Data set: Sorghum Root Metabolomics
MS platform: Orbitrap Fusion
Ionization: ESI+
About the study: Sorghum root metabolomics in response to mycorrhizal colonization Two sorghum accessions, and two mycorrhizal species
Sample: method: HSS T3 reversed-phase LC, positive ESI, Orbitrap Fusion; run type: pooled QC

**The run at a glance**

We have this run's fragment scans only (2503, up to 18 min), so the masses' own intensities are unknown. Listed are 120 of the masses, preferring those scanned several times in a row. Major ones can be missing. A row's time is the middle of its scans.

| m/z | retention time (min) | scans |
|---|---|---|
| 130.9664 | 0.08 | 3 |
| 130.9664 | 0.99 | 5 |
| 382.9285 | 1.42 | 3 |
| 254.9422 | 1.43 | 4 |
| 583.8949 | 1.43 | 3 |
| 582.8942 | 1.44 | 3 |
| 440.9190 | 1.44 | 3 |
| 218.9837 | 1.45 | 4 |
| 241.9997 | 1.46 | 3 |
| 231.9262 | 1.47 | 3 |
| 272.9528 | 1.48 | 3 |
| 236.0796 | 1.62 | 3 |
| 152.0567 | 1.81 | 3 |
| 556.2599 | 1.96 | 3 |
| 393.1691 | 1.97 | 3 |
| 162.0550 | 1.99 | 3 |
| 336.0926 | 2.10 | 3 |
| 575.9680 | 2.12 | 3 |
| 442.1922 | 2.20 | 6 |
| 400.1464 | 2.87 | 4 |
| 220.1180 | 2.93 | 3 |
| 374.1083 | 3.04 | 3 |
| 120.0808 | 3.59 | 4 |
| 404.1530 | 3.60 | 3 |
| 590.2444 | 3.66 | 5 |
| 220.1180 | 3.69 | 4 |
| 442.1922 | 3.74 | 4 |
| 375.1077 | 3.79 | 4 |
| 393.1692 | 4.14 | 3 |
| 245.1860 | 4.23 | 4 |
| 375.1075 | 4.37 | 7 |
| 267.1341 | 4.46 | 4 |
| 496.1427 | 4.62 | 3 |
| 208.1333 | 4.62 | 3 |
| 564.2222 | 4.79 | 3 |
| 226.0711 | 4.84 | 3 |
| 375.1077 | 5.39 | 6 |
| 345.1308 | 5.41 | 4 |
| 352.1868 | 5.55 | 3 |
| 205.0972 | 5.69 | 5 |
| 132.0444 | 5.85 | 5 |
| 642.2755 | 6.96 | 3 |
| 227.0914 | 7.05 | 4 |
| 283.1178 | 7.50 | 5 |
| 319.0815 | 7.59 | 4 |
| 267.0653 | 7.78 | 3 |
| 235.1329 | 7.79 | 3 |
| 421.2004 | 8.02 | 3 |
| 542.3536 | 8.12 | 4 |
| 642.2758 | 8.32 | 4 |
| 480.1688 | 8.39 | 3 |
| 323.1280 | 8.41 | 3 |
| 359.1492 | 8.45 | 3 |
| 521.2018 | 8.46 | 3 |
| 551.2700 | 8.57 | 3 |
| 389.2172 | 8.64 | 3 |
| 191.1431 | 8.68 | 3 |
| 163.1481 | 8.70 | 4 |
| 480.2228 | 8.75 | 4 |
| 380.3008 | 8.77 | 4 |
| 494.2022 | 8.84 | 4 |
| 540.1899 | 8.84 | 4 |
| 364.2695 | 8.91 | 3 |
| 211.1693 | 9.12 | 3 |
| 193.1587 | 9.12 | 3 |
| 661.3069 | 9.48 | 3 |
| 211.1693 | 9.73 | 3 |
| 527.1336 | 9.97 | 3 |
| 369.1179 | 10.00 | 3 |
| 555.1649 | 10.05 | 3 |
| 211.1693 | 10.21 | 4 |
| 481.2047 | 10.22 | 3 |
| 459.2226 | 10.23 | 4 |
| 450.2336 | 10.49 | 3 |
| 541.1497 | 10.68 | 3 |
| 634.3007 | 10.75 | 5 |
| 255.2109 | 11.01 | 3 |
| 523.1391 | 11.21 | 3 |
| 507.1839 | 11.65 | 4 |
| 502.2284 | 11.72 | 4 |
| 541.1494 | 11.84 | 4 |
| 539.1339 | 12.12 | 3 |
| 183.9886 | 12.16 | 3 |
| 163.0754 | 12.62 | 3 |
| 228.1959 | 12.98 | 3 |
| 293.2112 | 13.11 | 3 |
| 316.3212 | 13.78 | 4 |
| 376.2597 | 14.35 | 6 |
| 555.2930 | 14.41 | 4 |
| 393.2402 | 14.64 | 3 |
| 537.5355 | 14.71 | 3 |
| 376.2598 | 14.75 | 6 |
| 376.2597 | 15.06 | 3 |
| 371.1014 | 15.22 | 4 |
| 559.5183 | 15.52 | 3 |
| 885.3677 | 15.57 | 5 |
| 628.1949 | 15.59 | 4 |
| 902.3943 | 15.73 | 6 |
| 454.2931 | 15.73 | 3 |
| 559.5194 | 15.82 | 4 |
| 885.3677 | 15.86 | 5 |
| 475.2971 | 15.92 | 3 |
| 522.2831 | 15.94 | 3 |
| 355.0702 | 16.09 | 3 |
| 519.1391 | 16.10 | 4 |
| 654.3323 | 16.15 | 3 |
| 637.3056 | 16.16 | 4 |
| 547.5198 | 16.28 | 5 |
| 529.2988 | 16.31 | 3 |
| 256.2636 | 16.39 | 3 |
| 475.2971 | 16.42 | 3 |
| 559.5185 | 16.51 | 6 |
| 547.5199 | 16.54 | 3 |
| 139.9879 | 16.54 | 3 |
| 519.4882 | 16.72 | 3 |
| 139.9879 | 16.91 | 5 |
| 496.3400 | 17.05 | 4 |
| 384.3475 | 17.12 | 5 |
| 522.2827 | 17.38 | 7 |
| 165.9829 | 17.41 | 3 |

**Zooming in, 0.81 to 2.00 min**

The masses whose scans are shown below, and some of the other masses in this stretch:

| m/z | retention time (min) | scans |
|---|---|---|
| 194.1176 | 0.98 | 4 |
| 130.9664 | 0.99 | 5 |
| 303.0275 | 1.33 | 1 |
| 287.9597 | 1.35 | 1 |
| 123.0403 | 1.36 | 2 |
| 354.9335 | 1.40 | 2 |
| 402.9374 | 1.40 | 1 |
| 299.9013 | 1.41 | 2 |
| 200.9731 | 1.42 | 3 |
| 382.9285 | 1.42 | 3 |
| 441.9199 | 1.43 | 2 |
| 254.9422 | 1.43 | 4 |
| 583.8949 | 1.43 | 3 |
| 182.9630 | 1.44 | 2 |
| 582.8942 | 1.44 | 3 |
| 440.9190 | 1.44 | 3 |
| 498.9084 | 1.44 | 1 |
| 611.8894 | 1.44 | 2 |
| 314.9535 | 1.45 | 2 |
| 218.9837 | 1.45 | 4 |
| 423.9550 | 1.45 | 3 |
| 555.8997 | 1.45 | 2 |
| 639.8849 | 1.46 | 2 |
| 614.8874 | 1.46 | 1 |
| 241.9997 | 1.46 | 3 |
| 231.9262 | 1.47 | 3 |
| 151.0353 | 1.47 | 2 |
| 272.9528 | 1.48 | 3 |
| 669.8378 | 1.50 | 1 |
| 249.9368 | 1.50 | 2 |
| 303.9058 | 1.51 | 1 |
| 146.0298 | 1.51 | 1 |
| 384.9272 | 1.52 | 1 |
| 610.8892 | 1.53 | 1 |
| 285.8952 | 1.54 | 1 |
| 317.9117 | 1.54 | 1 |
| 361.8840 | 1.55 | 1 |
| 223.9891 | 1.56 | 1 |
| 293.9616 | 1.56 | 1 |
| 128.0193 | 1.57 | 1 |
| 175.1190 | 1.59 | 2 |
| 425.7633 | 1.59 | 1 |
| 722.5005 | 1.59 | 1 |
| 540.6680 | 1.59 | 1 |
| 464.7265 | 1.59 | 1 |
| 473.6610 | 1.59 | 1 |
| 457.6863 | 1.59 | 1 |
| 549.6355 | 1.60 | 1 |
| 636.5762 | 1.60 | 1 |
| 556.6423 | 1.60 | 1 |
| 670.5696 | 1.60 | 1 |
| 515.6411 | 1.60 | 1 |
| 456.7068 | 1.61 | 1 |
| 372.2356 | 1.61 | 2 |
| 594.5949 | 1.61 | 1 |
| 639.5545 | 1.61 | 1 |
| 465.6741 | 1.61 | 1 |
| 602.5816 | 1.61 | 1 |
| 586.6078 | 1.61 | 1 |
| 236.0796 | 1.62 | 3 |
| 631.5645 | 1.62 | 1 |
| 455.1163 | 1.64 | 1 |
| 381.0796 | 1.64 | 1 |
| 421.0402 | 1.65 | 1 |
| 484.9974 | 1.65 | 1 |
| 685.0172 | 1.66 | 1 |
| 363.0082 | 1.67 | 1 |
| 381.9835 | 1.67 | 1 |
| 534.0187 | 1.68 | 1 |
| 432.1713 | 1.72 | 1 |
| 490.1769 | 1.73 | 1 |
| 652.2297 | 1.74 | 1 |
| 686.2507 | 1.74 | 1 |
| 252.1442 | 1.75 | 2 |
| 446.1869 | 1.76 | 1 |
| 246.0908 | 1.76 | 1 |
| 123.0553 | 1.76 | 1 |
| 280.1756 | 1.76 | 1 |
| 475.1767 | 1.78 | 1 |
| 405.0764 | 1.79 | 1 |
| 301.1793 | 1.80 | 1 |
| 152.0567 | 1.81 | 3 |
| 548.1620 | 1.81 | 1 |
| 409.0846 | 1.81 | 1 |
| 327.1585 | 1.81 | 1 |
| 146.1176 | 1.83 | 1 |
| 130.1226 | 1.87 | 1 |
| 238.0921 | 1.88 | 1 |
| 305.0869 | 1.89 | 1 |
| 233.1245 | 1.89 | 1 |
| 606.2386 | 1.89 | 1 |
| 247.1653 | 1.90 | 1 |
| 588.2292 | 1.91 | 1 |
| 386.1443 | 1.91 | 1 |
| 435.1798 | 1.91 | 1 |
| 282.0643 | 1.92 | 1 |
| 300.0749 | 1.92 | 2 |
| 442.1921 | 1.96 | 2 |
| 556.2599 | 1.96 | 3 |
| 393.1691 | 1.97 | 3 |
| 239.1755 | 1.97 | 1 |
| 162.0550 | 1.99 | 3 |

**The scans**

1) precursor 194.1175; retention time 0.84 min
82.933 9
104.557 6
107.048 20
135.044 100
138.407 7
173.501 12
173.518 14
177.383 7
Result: Ion formula C11H16NO2+; adduct and structure open.
Peak formulas, by exact mass: 135.044 C8H7O2+ (C3H9N lost) | 107.048 C7H7O+ (C4H9NO lost)

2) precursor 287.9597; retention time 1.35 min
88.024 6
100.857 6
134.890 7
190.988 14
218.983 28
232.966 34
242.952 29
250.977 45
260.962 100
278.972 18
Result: Likely inorganic or metal-containing ion.

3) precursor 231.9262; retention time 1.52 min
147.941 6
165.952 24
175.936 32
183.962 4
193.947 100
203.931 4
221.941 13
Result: Likely inorganic or metal-containing ion.

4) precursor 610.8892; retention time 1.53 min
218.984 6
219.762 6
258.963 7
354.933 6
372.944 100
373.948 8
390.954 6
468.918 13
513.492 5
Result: Likely inorganic or metal-containing ion.

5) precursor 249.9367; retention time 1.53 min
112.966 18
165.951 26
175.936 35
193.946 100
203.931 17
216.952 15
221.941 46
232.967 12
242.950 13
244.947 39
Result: Likely inorganic or metal-containing ion.

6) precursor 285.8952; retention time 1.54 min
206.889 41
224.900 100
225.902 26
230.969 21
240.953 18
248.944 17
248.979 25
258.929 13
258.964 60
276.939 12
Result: Likely inorganic or metal-containing ion.

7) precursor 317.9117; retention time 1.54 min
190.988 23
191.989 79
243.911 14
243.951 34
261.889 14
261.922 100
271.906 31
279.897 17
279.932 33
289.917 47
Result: Likely inorganic or metal-containing ion.

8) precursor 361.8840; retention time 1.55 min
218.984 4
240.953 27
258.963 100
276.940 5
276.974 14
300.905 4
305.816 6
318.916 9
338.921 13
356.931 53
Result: Likely inorganic or metal-containing ion.

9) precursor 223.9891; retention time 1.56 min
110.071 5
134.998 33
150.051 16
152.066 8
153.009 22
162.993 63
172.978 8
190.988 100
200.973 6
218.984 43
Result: Reads as calcium adduct ion (CaC10H4N2O2+).

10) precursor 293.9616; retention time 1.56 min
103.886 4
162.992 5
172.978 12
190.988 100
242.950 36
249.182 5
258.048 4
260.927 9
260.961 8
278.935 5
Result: Likely inorganic or metal-containing ion.

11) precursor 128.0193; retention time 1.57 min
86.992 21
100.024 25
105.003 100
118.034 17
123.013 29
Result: Reads as magnesium adduct ion (MgC3H6NO3+). This scan alone may not settle the call.

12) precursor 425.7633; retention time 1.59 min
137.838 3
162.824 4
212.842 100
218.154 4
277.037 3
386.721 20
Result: Likely inorganic or metal-containing ion.

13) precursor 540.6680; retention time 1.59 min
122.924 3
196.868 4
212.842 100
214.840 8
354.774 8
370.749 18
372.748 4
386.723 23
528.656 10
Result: Likely inorganic or metal-containing ion.

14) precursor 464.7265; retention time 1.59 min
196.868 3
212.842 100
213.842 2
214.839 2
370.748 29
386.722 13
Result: Likely inorganic or metal-containing ion.

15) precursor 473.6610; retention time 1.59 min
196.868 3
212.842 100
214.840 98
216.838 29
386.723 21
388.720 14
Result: Likely inorganic or metal-containing ion.

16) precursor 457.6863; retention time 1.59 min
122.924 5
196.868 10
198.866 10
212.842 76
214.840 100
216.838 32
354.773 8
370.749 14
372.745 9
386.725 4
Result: Likely inorganic or metal-containing ion.

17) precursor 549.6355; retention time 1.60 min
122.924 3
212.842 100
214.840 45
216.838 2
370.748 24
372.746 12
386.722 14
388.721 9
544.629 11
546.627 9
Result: Likely inorganic or metal-containing ion.

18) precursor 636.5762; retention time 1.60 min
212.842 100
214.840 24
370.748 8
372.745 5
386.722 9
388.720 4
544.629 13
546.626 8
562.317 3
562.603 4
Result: Likely inorganic or metal-containing ion.

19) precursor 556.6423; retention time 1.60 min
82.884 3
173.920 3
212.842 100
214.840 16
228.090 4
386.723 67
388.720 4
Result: Likely inorganic or metal-containing ion.

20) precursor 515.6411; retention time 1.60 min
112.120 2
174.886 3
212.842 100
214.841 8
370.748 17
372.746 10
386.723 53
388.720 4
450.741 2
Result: Likely inorganic or metal-containing ion.

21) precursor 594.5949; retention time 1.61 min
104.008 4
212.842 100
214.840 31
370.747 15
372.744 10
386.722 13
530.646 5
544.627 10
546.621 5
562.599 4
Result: Likely inorganic or metal-containing ion.

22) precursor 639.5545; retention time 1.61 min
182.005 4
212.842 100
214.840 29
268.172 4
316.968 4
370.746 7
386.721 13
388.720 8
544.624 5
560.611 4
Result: Likely inorganic or metal-containing ion.

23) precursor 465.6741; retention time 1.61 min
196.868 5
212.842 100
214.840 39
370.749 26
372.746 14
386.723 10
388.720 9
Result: Likely inorganic or metal-containing ion.

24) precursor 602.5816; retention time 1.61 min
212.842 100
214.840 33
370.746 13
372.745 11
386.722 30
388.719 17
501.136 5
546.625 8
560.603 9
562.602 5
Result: Likely inorganic or metal-containing ion.

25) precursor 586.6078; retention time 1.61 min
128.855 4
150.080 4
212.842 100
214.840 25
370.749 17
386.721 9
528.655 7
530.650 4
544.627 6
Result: Likely inorganic or metal-containing ion.

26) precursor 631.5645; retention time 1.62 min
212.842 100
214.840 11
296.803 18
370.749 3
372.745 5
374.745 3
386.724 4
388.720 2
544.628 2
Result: Likely inorganic or metal-containing ion.

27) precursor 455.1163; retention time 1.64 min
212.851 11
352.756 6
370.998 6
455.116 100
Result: Tentative composition C18H24NaO12+. This scan alone may not settle the call.

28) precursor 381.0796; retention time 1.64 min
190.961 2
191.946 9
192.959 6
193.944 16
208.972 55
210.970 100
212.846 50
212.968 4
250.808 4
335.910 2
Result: Likely inorganic or metal-containing ion.

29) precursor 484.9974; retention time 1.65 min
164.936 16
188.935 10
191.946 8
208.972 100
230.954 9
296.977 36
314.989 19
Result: Likely formula C19H14Cl2N2O7S ([M+H]+, ion C19H15Cl2N2O7S+).

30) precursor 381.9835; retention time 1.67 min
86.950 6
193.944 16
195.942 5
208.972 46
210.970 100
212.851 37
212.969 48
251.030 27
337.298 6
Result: Likely inorganic or metal-containing ion.

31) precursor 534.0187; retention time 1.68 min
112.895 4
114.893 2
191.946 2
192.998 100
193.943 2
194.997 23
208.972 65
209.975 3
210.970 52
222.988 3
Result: Likely inorganic or metal-containing ion.

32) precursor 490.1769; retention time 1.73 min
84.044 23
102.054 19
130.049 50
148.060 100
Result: Reads as magnesium adduct ion (MgC17H30N4O11+).

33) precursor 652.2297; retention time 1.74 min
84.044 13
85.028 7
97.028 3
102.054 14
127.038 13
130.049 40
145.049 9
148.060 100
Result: Tentative composition C23H42NO20+. Another ion of the same compound would help confirm this.
Peak formulas, by exact mass: 148.060 C5H10NO4+ | 145.049 C6H9O4+ | 130.049 C5H8NO3+ | 127.038 C6H7O3+ | 102.054 C4H8NO2+ | 85.028 C4H5O2+ | 84.044 C4H6NO+

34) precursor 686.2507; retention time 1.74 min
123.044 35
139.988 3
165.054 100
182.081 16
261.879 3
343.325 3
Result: Small ions: 123.044 C7H7O2+. Ranked ion formulas (unconfirmed): C35H41N3NaO8S+, score 0.14.

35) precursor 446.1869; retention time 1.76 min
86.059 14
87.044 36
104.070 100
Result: Small ions: 104.070 C4H10NO2+, 87.044 C4H7O2+, 86.059 C4H8NO+. Ranked ion formulas (unconfirmed): C16H32NO13+, score 0.87.

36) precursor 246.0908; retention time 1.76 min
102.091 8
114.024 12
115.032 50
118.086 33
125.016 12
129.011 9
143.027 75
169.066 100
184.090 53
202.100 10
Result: Ion formula C9H16N3O3S+; adduct and structure open. Likely class: Carboxylic acids and derivatives.
Peak formulas, by exact mass: 202.100 C8H16N3OS+ (CO2 lost) | 184.090 C8H14N3S+ (CH2O3 lost) | 169.066 C7H11N3S+• | 143.027 C5H7N2OS+ | 129.011 C4H5N2OS+ | 125.016 C5H5N2S+ | 118.086 C5H12NO2+ | 115.032 C4H7N2S+ | 102.091 C5H12NO+

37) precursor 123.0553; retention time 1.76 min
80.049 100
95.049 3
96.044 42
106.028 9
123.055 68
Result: Likely Nicotinamide, NC(=O)c1cccnc1 (C6H6N2O, [M+H]+). Likely class: Pyridines and derivatives.
Peak formulas, by exact mass: 123.055 C6H7N2O+ precursor | 106.028 C6H4NO+ (NH3 lost) | 96.044 C5H6NO+ (HCN lost) | 80.049 C5H6N+ (HNCO lost)
Ranked candidates for C6H6N2O [M+H]+: Nicotinamide, NC(=O)c1cccnc1 88% | none of these 12%

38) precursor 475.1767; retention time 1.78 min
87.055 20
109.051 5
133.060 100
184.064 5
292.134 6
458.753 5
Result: Tentative composition C20H24N7O7+. What was isolated is the M+1 isotope of that ion.

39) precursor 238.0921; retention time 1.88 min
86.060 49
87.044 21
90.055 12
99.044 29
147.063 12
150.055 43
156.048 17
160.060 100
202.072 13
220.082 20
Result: Likely formula C8H15NO7 ([M+H]+, ion C8H16NO7+).
Peak formulas, by exact mass: 160.060 C6H10NO4+ (C2H6O3 lost) | 99.044 C5H7O2+ | 90.055 C3H8NO2+ | 87.044 C4H7O2+ | 86.060 C4H8NO+
Ranked candidates for C8H15NO7 [M+H]+: N-acetyl-glucosaminic acid, CC(=O)NC(C(=O)O)C(O)C(O)C(O)CO 10% | CC(=O)N(O)C1C(O)OC(CO)C(O)C1O 7% | N-acetyl-2,3,4,5,6-pentahydroxyhexanamide, CC(=O)NC(=O)C(O)C(O)C(O)C(O)CO 5% | none of these 78%

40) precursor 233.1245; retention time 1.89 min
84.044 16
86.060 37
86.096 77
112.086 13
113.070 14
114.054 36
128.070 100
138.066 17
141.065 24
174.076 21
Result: Likely formula C8H16N4O4 ([M+H]+, ion C8H17N4O4+). Likely class: Carboxylic acids and derivatives.
Peak formulas, by exact mass: 174.076 C7H12NO4+ (CH5N3 lost) | 141.065 C6H9N2O2+ (C2H8N2O2 lost) | 138.066 C6H8N3O+ | 128.070 C6H10NO2+ | 114.054 C5H8NO2+ | 113.070 C5H9N2O+ | 112.086 C5H10N3+ | 86.096 C5H12N+ | 86.060 C4H8NO+ | 84.044 C4H6NO+

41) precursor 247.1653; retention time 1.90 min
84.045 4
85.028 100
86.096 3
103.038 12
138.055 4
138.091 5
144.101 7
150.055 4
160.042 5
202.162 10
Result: Ion formula C11H23N2O4+; adduct and structure open.
Peak formulas, by exact mass: 144.101 C7H14NO2+ | 138.091 C8H12NO+ | 103.038 C4H7O3+ | 85.028 C4H5O2+ | 84.045 C4H6NO+

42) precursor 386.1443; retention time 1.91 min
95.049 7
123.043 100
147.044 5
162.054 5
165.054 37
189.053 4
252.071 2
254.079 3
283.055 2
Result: Ion formula C17H24NO9+; adduct and structure open.
Peak formulas, by exact mass: 165.054 C9H9O3+ | 162.054 C9H8NO2+ | 147.044 C9H7O2+ | 123.043 C7H7O2+ | 95.049 C6H7O+

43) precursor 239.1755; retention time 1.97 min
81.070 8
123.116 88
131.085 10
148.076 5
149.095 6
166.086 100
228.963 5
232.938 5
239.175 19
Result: Tentative composition C13H23N2O2+.
Peak formulas, by exact mass: 239.175 C13H23N2O2+ precursor | 166.086 C9H12NO2+ (C4H11N lost) | 149.095 C10H13O+ (C3H10N2O lost) | 131.085 C10H11+ | 123.116 C9H15+ | 81.070 C6H9+
Ranked candidates for C13H22N2O2 [M+H]+: 1-(2,2,6,6-tetramethylpiperidin-4-yl)pyrrolidine-2,5-dione, CC1(C)CC(N2C(=O)CCC2=O)CC(C)(C)N1 32% | none of these 68%

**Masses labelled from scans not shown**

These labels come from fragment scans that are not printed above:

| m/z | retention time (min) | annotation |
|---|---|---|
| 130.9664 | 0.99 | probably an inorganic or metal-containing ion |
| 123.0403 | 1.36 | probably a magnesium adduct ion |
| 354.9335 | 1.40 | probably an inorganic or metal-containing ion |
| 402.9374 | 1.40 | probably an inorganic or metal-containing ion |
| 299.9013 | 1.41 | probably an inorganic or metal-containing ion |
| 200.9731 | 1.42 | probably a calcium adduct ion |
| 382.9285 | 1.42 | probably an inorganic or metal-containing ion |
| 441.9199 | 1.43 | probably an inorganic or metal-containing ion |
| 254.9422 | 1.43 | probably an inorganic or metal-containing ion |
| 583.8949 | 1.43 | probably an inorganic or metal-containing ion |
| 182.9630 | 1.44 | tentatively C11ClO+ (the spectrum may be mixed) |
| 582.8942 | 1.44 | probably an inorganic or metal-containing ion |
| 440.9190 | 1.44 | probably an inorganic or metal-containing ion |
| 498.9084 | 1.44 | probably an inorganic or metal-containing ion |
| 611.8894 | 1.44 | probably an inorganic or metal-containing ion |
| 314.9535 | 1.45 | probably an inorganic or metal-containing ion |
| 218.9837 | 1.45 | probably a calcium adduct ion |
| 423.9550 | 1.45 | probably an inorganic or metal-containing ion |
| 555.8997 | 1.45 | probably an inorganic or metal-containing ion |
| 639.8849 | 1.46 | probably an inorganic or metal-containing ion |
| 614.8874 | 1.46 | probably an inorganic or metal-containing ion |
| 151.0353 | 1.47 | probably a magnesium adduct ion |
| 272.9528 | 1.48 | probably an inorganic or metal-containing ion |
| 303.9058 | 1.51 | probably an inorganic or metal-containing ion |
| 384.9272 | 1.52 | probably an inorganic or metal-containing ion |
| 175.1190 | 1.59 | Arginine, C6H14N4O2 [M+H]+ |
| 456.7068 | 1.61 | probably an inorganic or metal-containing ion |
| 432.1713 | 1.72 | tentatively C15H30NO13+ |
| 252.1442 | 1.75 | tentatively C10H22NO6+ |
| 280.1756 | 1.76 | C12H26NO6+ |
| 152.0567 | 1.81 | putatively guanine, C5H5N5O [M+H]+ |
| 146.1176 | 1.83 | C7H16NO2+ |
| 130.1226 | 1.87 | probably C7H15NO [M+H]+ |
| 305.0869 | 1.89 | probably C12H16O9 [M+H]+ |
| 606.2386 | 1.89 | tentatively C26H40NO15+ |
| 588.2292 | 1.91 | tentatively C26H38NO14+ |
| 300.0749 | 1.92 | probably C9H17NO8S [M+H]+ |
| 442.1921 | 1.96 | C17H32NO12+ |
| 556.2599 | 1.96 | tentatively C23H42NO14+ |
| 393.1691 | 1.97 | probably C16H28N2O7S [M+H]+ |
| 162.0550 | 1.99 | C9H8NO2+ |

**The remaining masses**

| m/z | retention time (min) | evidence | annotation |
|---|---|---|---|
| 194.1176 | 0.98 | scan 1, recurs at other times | C11H16NO2+ (perhaps background, or a peak's tail) |
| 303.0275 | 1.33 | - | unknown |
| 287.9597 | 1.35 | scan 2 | probably an inorganic or metal-containing ion |
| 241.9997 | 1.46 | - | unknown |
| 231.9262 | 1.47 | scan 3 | probably an inorganic or metal-containing ion |
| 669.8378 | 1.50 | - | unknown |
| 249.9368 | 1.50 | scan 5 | probably an inorganic or metal-containing ion |
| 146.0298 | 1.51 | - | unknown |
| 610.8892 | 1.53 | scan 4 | probably an inorganic or metal-containing ion |
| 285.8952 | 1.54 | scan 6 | probably an inorganic or metal-containing ion |
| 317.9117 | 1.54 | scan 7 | probably an inorganic or metal-containing ion |
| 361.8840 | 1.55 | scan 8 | probably an inorganic or metal-containing ion |
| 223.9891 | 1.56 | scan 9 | probably a calcium adduct ion |
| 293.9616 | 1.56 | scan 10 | probably an inorganic or metal-containing ion |
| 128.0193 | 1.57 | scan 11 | probably a magnesium adduct ion |
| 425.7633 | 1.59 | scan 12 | probably an inorganic or metal-containing ion |
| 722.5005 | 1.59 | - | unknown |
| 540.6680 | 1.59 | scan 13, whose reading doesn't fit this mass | unknown |
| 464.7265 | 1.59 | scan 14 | probably an inorganic or metal-containing ion |
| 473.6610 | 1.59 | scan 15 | probably an inorganic or metal-containing ion |
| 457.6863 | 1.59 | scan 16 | probably an inorganic or metal-containing ion |
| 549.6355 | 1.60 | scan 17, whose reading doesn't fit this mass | unknown |
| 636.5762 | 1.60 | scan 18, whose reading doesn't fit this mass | unknown |
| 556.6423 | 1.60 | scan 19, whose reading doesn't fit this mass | unknown |
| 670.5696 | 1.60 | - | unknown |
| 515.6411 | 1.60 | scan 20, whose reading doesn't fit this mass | unknown |
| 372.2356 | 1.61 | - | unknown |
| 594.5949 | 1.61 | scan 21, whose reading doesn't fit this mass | unknown |
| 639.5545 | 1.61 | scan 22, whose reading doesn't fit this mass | unknown |
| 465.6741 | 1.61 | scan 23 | probably an inorganic or metal-containing ion |
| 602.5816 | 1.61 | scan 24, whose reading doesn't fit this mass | unknown |
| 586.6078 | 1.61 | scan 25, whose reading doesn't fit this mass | unknown |
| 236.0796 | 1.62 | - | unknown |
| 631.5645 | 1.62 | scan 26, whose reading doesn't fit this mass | unknown |
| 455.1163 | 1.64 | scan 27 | tentatively C18H24NaO12+ |
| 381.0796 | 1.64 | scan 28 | probably an inorganic or metal-containing ion |
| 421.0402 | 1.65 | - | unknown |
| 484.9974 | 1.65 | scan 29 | probably C19H14Cl2N2O7S [M+H]+ |
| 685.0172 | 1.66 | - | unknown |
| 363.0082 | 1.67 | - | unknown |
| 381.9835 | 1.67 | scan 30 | probably an inorganic or metal-containing ion |
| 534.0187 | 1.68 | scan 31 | probably an inorganic or metal-containing ion |
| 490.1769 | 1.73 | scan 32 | probably a magnesium adduct ion |
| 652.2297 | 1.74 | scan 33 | tentatively C23H42NO20+ |
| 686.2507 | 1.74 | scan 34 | unknown |
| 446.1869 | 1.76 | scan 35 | unknown |
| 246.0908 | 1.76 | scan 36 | C9H16N3O3S+ |
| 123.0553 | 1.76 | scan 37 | likely Nicotinamide, C6H6N2O [M+H]+ |
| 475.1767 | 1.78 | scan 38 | perhaps an isotope peak of C20H24N7O7+ |
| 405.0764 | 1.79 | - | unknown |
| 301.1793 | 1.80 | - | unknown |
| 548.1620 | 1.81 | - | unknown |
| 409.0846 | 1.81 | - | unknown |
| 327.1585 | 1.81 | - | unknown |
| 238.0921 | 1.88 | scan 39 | probably C8H15NO7 [M+H]+ |
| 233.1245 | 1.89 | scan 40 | probably C8H16N4O4 [M+H]+ |
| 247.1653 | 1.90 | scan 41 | C11H23N2O4+ |
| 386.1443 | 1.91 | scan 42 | C17H24NO9+ |
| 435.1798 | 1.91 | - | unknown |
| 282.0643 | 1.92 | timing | probably [M+H-H2O]+ of the molecule that gives 300.0749 (C9H17NO8S) |
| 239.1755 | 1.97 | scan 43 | tentatively C13H23N2O2+ |

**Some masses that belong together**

- At 1.92 min, 2 masses probably come from one molecule, C9H17NO8S: 300.0749 [M+H]+ and 282.0643 [M+H-H2O]+.